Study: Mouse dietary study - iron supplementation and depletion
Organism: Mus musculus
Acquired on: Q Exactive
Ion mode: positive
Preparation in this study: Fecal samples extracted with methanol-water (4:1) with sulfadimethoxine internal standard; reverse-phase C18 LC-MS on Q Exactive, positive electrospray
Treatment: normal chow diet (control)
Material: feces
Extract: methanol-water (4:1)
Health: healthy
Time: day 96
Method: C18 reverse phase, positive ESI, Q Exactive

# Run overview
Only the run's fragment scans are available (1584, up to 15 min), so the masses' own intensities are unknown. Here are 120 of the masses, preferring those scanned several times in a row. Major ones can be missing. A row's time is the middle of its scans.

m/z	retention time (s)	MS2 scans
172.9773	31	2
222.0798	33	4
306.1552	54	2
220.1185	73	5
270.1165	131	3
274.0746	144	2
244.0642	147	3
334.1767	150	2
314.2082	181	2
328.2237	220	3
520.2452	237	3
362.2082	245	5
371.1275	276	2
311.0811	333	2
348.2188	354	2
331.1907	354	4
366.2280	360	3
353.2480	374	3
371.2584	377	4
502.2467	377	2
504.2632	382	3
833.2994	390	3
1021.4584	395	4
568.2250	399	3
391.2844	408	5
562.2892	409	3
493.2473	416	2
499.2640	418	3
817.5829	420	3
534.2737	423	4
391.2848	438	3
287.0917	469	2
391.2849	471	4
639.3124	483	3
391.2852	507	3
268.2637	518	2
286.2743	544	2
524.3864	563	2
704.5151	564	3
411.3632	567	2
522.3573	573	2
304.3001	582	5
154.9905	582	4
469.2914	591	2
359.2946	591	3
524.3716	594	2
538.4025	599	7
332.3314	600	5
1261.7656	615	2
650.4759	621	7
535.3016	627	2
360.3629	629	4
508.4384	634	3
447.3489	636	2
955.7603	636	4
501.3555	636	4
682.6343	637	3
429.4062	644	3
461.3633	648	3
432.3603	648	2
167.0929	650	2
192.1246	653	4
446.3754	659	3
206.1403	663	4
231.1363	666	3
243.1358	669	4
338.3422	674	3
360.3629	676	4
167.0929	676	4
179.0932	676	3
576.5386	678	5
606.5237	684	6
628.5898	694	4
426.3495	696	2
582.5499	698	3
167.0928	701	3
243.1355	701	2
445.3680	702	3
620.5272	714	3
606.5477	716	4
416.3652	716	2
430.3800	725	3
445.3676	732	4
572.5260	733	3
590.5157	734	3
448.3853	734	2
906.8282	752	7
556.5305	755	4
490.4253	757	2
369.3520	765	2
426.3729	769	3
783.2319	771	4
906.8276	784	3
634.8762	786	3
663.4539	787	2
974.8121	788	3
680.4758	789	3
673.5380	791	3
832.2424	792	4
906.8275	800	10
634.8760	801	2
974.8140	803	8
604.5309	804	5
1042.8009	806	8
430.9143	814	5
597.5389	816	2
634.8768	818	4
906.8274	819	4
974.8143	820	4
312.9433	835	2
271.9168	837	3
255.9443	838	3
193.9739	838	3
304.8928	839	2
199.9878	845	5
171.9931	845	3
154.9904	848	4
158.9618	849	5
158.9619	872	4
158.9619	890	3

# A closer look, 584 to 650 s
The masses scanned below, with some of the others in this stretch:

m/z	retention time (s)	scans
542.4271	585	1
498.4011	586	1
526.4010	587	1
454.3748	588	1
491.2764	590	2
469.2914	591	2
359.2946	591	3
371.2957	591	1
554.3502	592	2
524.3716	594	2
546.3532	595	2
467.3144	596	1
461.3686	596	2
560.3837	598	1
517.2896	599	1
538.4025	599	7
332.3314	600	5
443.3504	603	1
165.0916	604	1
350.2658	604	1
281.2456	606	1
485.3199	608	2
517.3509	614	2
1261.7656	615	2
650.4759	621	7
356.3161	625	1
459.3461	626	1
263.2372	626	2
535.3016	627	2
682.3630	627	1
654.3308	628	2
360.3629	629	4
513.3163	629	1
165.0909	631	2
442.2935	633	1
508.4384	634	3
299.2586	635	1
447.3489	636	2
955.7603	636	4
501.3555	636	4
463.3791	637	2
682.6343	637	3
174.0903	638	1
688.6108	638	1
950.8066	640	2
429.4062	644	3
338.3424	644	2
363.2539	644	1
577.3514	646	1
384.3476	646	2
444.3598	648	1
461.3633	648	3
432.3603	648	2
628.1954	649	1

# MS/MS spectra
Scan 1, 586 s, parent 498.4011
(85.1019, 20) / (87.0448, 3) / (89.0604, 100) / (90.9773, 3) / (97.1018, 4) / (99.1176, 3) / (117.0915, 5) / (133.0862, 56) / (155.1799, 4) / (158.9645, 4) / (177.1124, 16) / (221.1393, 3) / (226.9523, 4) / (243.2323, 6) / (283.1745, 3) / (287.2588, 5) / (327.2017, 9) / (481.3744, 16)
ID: Tentatively CCCCCCCCCCCOCCOCCOCCOCCOCCOCCOCCO or a related isomer (C25H52O8, [M+NH4]+).
Peaks: m/z 85.1019 C6H13+; m/z 89.0604 C4H9O2+; m/z 117.0915 C6H13O2+; m/z 133.0862 C6H13O3+; m/z 177.1124 C8H17O4+; m/z 243.2323 C15H31O2+; m/z 327.2017 C14H31O8+; m/z 481.3744 C25H53O8+

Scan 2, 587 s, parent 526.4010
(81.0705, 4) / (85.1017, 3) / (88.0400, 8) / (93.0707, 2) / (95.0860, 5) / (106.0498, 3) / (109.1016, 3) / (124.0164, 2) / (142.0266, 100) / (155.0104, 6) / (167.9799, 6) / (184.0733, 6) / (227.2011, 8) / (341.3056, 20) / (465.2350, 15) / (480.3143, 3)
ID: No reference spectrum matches. No formula scored well. Low-mass fragments fit 95.0860 C7H11+, 88.0400 C3H6NO2+.

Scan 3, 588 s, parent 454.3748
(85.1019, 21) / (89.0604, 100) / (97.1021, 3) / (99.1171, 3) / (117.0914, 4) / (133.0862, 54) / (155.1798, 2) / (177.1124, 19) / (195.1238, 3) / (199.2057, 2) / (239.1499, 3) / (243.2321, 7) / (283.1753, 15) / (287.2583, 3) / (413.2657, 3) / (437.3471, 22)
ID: Tentatively CCCCCCCCCCCOCCOCCOCCOCCOCCOCCO or a related isomer (C23H48O7, [M+NH4]+). Class: Organooxygen compounds.
Peaks: m/z 85.1019 C6H13+; m/z 89.0604 C4H9O2+; m/z 133.0862 C6H13O3+; m/z 177.1124 C8H17O4+; m/z 243.2321 C15H31O2+; m/z 283.1753 C12H27O7+; m/z 437.3471 C23H49O7+

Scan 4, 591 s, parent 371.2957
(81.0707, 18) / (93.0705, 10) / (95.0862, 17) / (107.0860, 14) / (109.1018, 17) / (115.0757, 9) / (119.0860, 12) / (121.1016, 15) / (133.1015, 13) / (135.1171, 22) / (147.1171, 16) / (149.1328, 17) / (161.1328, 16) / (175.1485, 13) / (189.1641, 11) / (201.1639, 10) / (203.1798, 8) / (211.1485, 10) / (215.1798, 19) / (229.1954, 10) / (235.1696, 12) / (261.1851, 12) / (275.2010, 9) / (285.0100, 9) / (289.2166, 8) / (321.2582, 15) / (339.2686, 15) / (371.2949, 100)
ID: [M+H-2H2O]+ of C25H42O4; probably Methyl Deoxycholate, COC(=O)CCC(C)C1CCC2C3CCC4CC(O)CCC4(C)C3CC(O)C12C or a near isomer. Class: Steroids and steroid derivatives.
Peaks: m/z 81.0707 C6H9+; m/z 93.0705 C7H9+; m/z 95.0862 C7H11+; m/z 107.0860 C8H11+; m/z 109.1018 C8H13+; m/z 115.0757 C6H11O2+; m/z 119.0860 C9H11+; m/z 121.1016 C9H13+; m/z 133.1015 C10H13+; m/z 135.1171 C10H15+; m/z 147.1171 C11H15+; m/z 149.1328 C11H17+; m/z 161.1328 C12H17+; m/z 175.1485 C13H19+; m/z 189.1641 C14H21+; m/z 201.1639 C15H21+; m/z 203.1798 C15H23+; m/z 211.1485 C16H19+; m/z 215.1798 C16H23+; m/z 229.1954 C17H25+; m/z 235.1696 C15H23O2+; m/z 261.1851 C17H25O2+; m/z 275.2010 C18H27O2+; m/z 289.2166 C19H29O2+; m/z 321.2582 C24H33+; m/z 339.2686 C24H35O+; m/z 371.2949 C25H39O2+ precursor
Possible structures (probability): Methyl Deoxycholate, COC(=O)CCC(C)C1CCC2C3CCC4CC(O)CCC4(C)C3CC(O)C12C as [M+H-2H2O]+ (27%); COC(=O)CCC(C)C1CCC2C3C(O)CC4CC(O)CCC4(C)C3CCC12C as [M+H-2H2O]+ (6%); COC(=O)CCC(C)C1CCC2C3CCC4C=CCCC4(C)C3CC(O)C12C as [M+H-H2O]+ (5%); COC(=O)CCC(C)C1CCC2C3CCC4CC(O)CCC4(C)C3C(O)CC12C as [M+H-2H2O]+ (5%); CC(CCC(=O)O)C1(C)CCC2C3C(O)CC4CC(O)CCC4(C)C3CCC21C as [M+H-2H2O]+ (3%); something else (54%)

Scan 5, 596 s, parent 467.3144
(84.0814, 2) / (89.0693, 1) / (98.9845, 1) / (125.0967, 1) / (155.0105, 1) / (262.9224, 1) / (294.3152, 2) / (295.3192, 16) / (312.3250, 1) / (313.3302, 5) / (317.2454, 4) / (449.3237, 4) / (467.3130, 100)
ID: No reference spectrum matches. No formula scored well. Low-mass fragments fit 125.0967 C8H13O+, 84.0814 C5H10N+.

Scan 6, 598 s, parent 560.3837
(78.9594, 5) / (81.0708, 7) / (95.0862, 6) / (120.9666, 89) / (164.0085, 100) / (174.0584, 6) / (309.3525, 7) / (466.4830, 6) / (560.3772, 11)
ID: [M+Na]+ of C31H56NO4P, probably CCC(CCC(C)C1CCC2C3CC=C4CC(OP(=O)(O)OCCN)CCC4(C)C3CCC12C)C(C)C. Class: Steroids and steroid derivatives. Another ion of the same compound would help confirm this.
Peaks: m/z 81.0708 C6H9+; m/z 95.0862 C7H11+; m/z 164.0085 C2H8NNaO4P+; m/z 309.3525 C22H45+

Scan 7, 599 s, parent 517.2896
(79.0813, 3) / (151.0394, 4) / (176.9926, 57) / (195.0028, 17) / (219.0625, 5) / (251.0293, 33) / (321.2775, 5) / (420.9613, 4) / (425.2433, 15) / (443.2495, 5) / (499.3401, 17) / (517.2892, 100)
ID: Tentatively the lipid LPG O-18:2 (C24H47O8P, [M+Na]+).
Peaks: m/z 151.0394 C8H7O3+; m/z 176.9926 C3H7NaO5P+; m/z 195.0028 C3H9NaO6P+; m/z 251.0293 C6H13NaO7P+; m/z 321.2775 C19H38NaO2+; m/z 425.2433 C21H39NaO5P+; m/z 517.2892 C24H47NaO8P+ precursor

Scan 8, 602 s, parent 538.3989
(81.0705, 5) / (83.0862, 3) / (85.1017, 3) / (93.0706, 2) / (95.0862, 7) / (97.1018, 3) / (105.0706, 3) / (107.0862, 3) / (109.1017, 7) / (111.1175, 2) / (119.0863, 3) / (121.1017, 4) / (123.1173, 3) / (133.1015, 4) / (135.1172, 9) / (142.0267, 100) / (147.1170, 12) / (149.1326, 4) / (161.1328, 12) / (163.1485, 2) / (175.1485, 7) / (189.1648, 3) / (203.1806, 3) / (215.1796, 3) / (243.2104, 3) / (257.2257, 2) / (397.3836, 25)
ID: Appears at about the same time as scan 6, and the two masses fit one molecule, C31H56NO4P, as [M+Na]+ there and [M+H]+ here. [M+H]+ of C31H56NO4P, probably CCC(CCC(C)C1CCC2C3CC=C4CC(OP(=O)(O)OCCN)CCC4(C)C3CCC12C)C(C)C. Class: Steroids and steroid derivatives.
Peaks: m/z 81.0705 C6H9+; m/z 95.0862 C7H11+; m/z 109.1017 C8H13+; m/z 135.1172 C10H15+; m/z 142.0267 C2H9NO4P+; m/z 147.1170 C11H15+; m/z 149.1326 C11H17+; m/z 161.1328 C12H17+; m/z 175.1485 C13H19+; m/z 397.3836 C29H49+
Possible structures for C31H56NO4P [M+H]+ (probability): CCC(CCC(C)C1CCC2C3CC=C4CC(OP(=O)(O)OCCN)CCC4(C)C3CCC12C)C(C)C (76%); something else (24%)

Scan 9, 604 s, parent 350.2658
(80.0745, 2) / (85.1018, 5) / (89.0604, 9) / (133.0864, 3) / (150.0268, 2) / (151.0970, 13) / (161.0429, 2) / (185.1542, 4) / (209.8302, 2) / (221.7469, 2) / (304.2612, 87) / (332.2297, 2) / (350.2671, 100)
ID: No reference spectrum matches. Candidate ion formulas, none certain: C16H36N3O5+, score 0.09. Neutral losses: CH2O2 to 304.2612. Low-mass fragments fit 89.0604 C4H9O2+, 85.1018 C6H13+.

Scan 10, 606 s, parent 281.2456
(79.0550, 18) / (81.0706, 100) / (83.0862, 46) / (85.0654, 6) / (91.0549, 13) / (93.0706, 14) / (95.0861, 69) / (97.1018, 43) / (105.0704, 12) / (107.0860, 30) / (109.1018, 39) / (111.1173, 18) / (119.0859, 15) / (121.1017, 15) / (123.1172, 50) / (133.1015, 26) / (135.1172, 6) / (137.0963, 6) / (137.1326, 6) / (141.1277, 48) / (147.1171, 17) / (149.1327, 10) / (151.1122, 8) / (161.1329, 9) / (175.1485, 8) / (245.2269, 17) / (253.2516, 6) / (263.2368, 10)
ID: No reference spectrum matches. Candidate ion formulas, none certain: C16H34NaO2+, score 0.10. Low-mass fragments fit 137.1326 C10H17+, 81.0706 C6H9+, 79.0550 C6H7+.

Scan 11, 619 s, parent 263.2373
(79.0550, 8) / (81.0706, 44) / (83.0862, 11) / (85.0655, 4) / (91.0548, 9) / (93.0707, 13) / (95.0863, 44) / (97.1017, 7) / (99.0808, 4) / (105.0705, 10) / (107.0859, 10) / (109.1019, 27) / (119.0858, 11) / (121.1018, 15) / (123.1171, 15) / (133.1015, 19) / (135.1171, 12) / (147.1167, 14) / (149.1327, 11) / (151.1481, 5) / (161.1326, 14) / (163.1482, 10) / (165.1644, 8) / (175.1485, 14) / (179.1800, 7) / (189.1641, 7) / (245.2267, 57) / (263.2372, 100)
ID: Tentatively the lipid FA 18:2 (C18H32O2, [M+H-H2O]+).
Peaks: m/z 79.0550 C6H7+; m/z 81.0706 C6H9+; m/z 83.0862 C6H11+; m/z 85.0655 C5H9O+; m/z 91.0548 C7H7+; m/z 93.0707 C7H9+; m/z 95.0863 C7H11+; m/z 97.1017 C7H13+; m/z 99.0808 C6H11O+; m/z 105.0705 C8H9+; m/z 107.0859 C8H11+; m/z 109.1019 C8H13+; m/z 119.0858 C9H11+; m/z 121.1018 C9H13+; m/z 123.1171 C9H15+; m/z 133.1015 C10H13+; m/z 135.1171 C10H15+; m/z 147.1167 C11H15+; m/z 149.1327 C11H17+; m/z 151.1481 C11H19+; m/z 161.1326 C12H17+; m/z 163.1482 C12H19+; m/z 165.1644 C12H21+; m/z 175.1485 C13H19+; m/z 179.1800 C13H23+; m/z 189.1641 C14H21+; m/z 245.2267 C18H29+; m/z 263.2372 C18H31O+ precursor

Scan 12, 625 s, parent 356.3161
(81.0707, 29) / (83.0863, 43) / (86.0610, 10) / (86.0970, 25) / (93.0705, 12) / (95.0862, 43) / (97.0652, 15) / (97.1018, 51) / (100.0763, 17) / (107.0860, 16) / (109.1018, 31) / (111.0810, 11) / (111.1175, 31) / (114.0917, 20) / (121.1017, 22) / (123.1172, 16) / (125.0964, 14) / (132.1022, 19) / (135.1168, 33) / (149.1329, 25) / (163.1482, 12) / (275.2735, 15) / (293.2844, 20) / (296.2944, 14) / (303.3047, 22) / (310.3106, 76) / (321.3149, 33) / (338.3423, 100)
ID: C21H42NO3+; most likely C21H41NO3 as [M+H]+. No structure assigned.
Peaks: m/z 81.0707 C6H9+; m/z 83.0863 C6H11+; m/z 86.0610 C4H8NO+; m/z 86.0970 C5H12N+; m/z 93.0705 C7H9+; m/z 95.0862 C7H11+; m/z 97.0652 C6H9O+; m/z 97.1018 C7H13+; m/z 100.0763 C5H10NO+; m/z 107.0860 C8H11+; m/z 109.1018 C8H13+; m/z 111.0810 C7H11O+; m/z 111.1175 C8H15+; m/z 114.0917 C6H12NO+; m/z 121.1017 C9H13+; m/z 123.1172 C9H15+; m/z 125.0964 C8H13O+; m/z 132.1022 C6H14NO2+; m/z 135.1168 C10H15+; m/z 149.1329 C11H17+; m/z 163.1482 C12H19+; m/z 275.2735 C20H35+; m/z 293.2844 C20H37O+; m/z 296.2944 C19H38NO+; m/z 310.3106 C20H40NO+

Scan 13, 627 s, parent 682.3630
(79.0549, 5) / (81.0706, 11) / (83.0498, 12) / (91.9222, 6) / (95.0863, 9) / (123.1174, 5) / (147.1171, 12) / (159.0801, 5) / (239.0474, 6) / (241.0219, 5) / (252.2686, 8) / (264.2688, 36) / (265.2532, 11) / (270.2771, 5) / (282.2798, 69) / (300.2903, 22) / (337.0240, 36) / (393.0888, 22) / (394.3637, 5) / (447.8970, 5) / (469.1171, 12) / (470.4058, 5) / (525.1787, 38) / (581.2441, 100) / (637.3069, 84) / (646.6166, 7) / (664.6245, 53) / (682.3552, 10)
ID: Best ion formula, uncertain: C39H48N5O6+. This scan alone may not settle the call.
Peaks: m/z 79.0549 C6H7+; m/z 81.0706 C6H9+; m/z 83.0498 C5H7O+; m/z 95.0863 C7H11+; m/z 123.1174 C9H15+; m/z 147.1171 C11H15+; m/z 159.0801 C11H11O+; m/z 241.0219 C7H5N4O6+; m/z 252.2686 C17H34N+; m/z 264.2688 C18H34N+; m/z 265.2532 C18H33O+; m/z 282.2798 C18H36NO+; m/z 393.0888 C24H13N2O4+; m/z 469.1171 C25H17N4O6+; m/z 525.1787 C29H25N4O6+; m/z 637.3069 C37H41N4O6+; m/z 682.3552 C39H48N5O6+ precursor

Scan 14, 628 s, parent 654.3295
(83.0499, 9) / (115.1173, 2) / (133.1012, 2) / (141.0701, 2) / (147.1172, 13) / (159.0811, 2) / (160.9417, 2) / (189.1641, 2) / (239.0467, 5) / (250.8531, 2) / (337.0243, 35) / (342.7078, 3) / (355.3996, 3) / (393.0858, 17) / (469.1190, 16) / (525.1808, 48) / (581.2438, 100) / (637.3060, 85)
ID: [M+NH4]+ of C33H50O8P2; best candidate, uncertain: CC(C)(C)c1ccc(OP2(=O)OCC3(CO2)COP(=O)(Oc2ccc(C(C)(C)C)cc2C(C)(C)C)OC3)c(C(C)(C)C)c1.
Peaks: m/z 83.0499 C5H7O+; m/z 147.1172 C11H15+; m/z 239.0467 C11H12O4P+; m/z 337.0243 C11H15O8P2+; m/z 393.0858 C15H23O8P2+; m/z 469.1190 C21H27O8P2+; m/z 525.1808 C25H35O8P2+; m/z 581.2438 C29H43O8P2+; m/z 637.3060 C33H51O8P2+
Possible structures for C33H50O8P2 [M+NH4]+ (probability): CC(C)(C)c1ccc(OP2(=O)OCC3(CO2)COP(=O)(Oc2ccc(C(C)(C)C)cc2C(C)(C)C)OC3)c(C(C)(C)C)c1 (66%); something else (34%)

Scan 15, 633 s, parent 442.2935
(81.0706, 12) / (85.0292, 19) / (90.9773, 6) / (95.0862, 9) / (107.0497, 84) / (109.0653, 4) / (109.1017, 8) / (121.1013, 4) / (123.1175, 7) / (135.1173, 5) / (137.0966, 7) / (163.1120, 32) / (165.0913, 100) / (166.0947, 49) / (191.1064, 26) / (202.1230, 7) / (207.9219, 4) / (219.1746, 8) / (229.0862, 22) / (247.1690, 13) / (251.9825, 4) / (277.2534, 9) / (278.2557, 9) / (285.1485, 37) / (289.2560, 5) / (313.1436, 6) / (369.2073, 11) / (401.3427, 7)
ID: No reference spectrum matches. No formula scored well. Low-mass fragments fit 137.0966 C9H13O+, 123.1175 C9H15+, 109.1017 C8H13+, 107.0497 C7H7O+, 95.0862 C7H11+, 85.0292 C4H5O2+, 81.0706 C6H9+.

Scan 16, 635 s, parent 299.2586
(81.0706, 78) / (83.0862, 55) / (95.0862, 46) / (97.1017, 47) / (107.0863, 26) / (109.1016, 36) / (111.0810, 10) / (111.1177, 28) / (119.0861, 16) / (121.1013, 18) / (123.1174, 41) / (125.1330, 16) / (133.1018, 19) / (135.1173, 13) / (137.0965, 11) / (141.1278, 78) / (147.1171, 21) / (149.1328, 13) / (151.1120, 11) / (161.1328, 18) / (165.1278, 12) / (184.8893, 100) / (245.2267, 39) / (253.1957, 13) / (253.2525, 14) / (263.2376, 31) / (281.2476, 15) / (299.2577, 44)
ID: C18H35O3+; most likely C18H34O3 as [M+H]+. No structure assigned.
Peaks: m/z 81.0706 C6H9+; m/z 83.0862 C6H11+; m/z 95.0862 C7H11+; m/z 97.1017 C7H13+; m/z 107.0863 C8H11+; m/z 109.1016 C8H13+; m/z 111.0810 C7H11O+; m/z 111.1177 C8H15+; m/z 119.0861 C9H11+; m/z 121.1013 C9H13+; m/z 123.1174 C9H15+; m/z 125.1330 C9H17+; m/z 133.1018 C10H13+; m/z 135.1173 C10H15+; m/z 137.0965 C9H13O+; m/z 141.1278 C9H17O+; m/z 147.1171 C11H15+; m/z 149.1328 C11H17+; m/z 151.1120 C10H15O+; m/z 161.1328 C12H17+; m/z 245.2267 C18H29+; m/z 253.2525 C17H33O+; m/z 263.2376 C18H31O+; m/z 281.2476 C18H33O2+; m/z 299.2577 C18H35O3+ precursor
Possible structures for C18H34O3 [M+H]+ (probability): FA 18:1+1O, CCCCCCCCC1OC1CCCCCCCC(=O)O (30%); 10-Oxooctadecanoic acid, CCCCCCCCC(=O)CCCCCCCCC(=O)O (5%); 12-Oxooctadecanoic acid, CCCCCCC(=O)CCCCCCCCCCC(=O)O (4%); something else (61%)

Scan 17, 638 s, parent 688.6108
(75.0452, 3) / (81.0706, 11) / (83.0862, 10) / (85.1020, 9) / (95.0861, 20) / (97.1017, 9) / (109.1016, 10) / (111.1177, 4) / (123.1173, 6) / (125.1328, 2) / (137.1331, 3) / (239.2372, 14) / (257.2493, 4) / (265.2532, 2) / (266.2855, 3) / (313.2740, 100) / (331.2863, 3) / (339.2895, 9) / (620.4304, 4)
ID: C40H82NO7+; most likely C40H78O7 as [M+NH4]+. No structure assigned. Class: Glycerolipids.
Peaks: m/z 81.0706 C6H9+; m/z 83.0862 C6H11+; m/z 85.1020 C6H13+; m/z 95.0861 C7H11+; m/z 97.1017 C7H13+; m/z 109.1016 C8H13+; m/z 123.1173 C9H15+; m/z 239.2372 C16H31O+; m/z 257.2493 C16H33O2+; m/z 313.2740 C19H37O3+; m/z 339.2895 C21H39O3+
Possible structures for C40H78O7 [M+NH4]+ (probability): CCCCCCCCCCCCCCCCCC(=O)OCC(O)COCC(O)COC(=O)CCCCCCCCCCCCCCC (in silico) (6%); CCCCCCCCCCCCCCCCCC(=O)OCC(COC(=O)CCCCCCCCCCCCCCC)OCC(O)CO (4%); CCCCCCCCCCCCCCCCCC(=O)OCC(CO)OC(CO)COC(=O)CCCCCCCCCCCCCCC (4%); something else (86%)

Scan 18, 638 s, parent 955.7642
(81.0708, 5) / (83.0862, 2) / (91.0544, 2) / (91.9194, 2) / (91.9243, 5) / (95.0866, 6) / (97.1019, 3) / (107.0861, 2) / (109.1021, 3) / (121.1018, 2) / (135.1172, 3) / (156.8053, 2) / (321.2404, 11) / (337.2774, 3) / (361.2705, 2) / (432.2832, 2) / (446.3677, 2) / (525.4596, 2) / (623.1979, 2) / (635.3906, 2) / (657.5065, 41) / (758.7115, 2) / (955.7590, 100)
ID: Best ion formula, uncertain: C57H104NaO9+.
Peaks: m/z 81.0708 C6H9+; m/z 83.0862 C6H11+; m/z 91.0544 C7H7+; m/z 95.0866 C7H11+; m/z 97.1019 C7H13+; m/z 107.0861 C8H11+; m/z 109.1021 C8H13+; m/z 121.1018 C9H13+; m/z 135.1172 C10H15+; m/z 321.2404 C18H34NaO3+; m/z 657.5065 C39H70NaO6+; m/z 955.7590 C57H104NaO9+ precursor

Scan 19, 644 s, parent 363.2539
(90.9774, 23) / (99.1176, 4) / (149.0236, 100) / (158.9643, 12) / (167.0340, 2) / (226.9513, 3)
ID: Tentatively Diheptyl phthalate, CCCCCCCOC(=O)c1ccccc1C(=O)OCCCCCCC or a related isomer (C22H34O4, [M+H]+). Class: Benzene and substituted derivatives.
Peaks: m/z 99.1176 C7H15+; m/z 149.0236 C8H5O3+

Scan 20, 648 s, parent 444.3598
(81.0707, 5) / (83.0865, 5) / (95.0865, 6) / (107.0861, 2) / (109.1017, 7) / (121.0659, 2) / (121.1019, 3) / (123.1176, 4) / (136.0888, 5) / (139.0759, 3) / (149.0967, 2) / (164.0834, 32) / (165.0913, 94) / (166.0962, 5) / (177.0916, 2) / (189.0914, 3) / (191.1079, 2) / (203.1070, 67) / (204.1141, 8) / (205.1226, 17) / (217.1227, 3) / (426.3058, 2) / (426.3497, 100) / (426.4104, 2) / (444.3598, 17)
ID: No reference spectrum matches. Candidate ion formulas, none certain: C27H46N3O2+, score 0.83. Top candidate: [M+H]+ of C27H45N3O2. If C27H46N3O2+: assigned product ions: 426.3497 C27H44N3O+, 205.1226 C13H17O2+, 204.1141 C11H14N3O+, 203.1070 C13H15O2+, 165.0913 C10H13O2+, 109.1017 C8H13+, 95.0865 C7H11+, 83.0865 C6H11+, 81.0707 C6H9+. Neutral losses: H2O to 426.3497.

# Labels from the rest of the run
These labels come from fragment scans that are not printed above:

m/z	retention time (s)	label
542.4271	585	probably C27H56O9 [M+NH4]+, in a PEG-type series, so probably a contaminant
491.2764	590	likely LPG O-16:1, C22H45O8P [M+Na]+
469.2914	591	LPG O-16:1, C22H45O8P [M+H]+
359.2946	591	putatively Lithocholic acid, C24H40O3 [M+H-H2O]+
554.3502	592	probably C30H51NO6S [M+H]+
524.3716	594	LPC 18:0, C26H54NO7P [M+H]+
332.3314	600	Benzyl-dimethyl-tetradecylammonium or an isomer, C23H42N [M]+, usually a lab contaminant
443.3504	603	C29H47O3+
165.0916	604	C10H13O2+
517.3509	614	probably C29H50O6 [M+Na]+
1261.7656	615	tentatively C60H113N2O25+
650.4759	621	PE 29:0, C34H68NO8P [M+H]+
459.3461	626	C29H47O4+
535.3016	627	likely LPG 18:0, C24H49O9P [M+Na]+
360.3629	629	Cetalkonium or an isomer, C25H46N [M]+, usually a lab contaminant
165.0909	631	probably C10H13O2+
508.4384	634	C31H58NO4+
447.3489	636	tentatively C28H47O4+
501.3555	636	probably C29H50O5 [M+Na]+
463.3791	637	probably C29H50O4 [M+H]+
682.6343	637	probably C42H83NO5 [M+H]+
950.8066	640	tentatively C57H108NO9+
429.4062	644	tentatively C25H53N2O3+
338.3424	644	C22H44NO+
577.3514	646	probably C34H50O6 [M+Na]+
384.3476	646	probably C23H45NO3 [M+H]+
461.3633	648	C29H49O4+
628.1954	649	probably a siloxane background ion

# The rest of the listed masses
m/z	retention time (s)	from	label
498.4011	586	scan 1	tentatively CCCCCCCCCCCOCCOCCOCCOCCOCCOCCOCCO or an isomer, C25H52O8 [M+NH4]+, usually a lab contaminant
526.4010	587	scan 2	not assigned
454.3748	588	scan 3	tentatively CCCCCCCCCCCOCCOCCOCCOCCOCCOCCO or an isomer, C23H48O7 [M+NH4]+, usually a lab contaminant
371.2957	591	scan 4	likely Methyl Deoxycholate or an isomer, C25H42O4 [M+H-2H2O]+
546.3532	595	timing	probably [M+Na]+ of the molecule that gives 524.3716 (LPC 18:0)
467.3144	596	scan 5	not assigned
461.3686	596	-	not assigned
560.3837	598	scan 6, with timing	probably [M+Na]+ of the molecule that gives 538.4025 (C31H56NO4P)
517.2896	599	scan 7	tentatively LPG O-18:2, C24H47O8P [M+Na]+
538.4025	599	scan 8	likely CCC(CCC(C)C1CCC2C3CC=C4CC(OP(=O)(O)OCCN)CCC4(C)C3CCC12C)C(C)C, C31H56NO4P [M+H]+
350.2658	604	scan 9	not assigned
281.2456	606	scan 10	not assigned
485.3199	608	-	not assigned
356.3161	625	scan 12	probably C21H41NO3 [M+H]+
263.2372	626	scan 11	tentatively FA 18:2, C18H32O2 [M+H-H2O]+
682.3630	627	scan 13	tentatively C39H48N5O6+
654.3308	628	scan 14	tentatively CC(C)(C)c1ccc(OP2(=O)OCC3(CO2)COP(=O)(Oc2ccc(C(C)(C)C)cc2C(C)(C)C)OC3)c(C(C)(C)C)c1, C33H50O8P2 [M+NH4]+, usually a lab contaminant
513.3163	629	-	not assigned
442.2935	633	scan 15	not assigned
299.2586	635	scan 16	probably C18H34O3 [M+H]+
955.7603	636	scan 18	tentatively C57H104NaO9+
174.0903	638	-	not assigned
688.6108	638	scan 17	probably C40H78O7 [M+NH4]+
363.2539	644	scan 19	tentatively Diheptyl phthalate or an isomer, C22H34O4 [M+H]+, usually a lab contaminant
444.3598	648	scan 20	not assigned
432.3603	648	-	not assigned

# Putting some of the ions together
- At 594 s, 2 masses probably come from one molecule, LPC 18:0 (C26H54NO7P): 524.3716 [M+H]+ and 546.3532 [M+Na]+.
- At 599 s, 2 masses probably come from one molecule, likely CCC(CCC(C)C1CCC2C3CC=C4CC(OP(=O)(O)OCCN)CCC4(C)C3CCC12C)C(C)C (C31H56NO4P): 538.4025 [M+H]+ and 560.3837 [M+Na]+.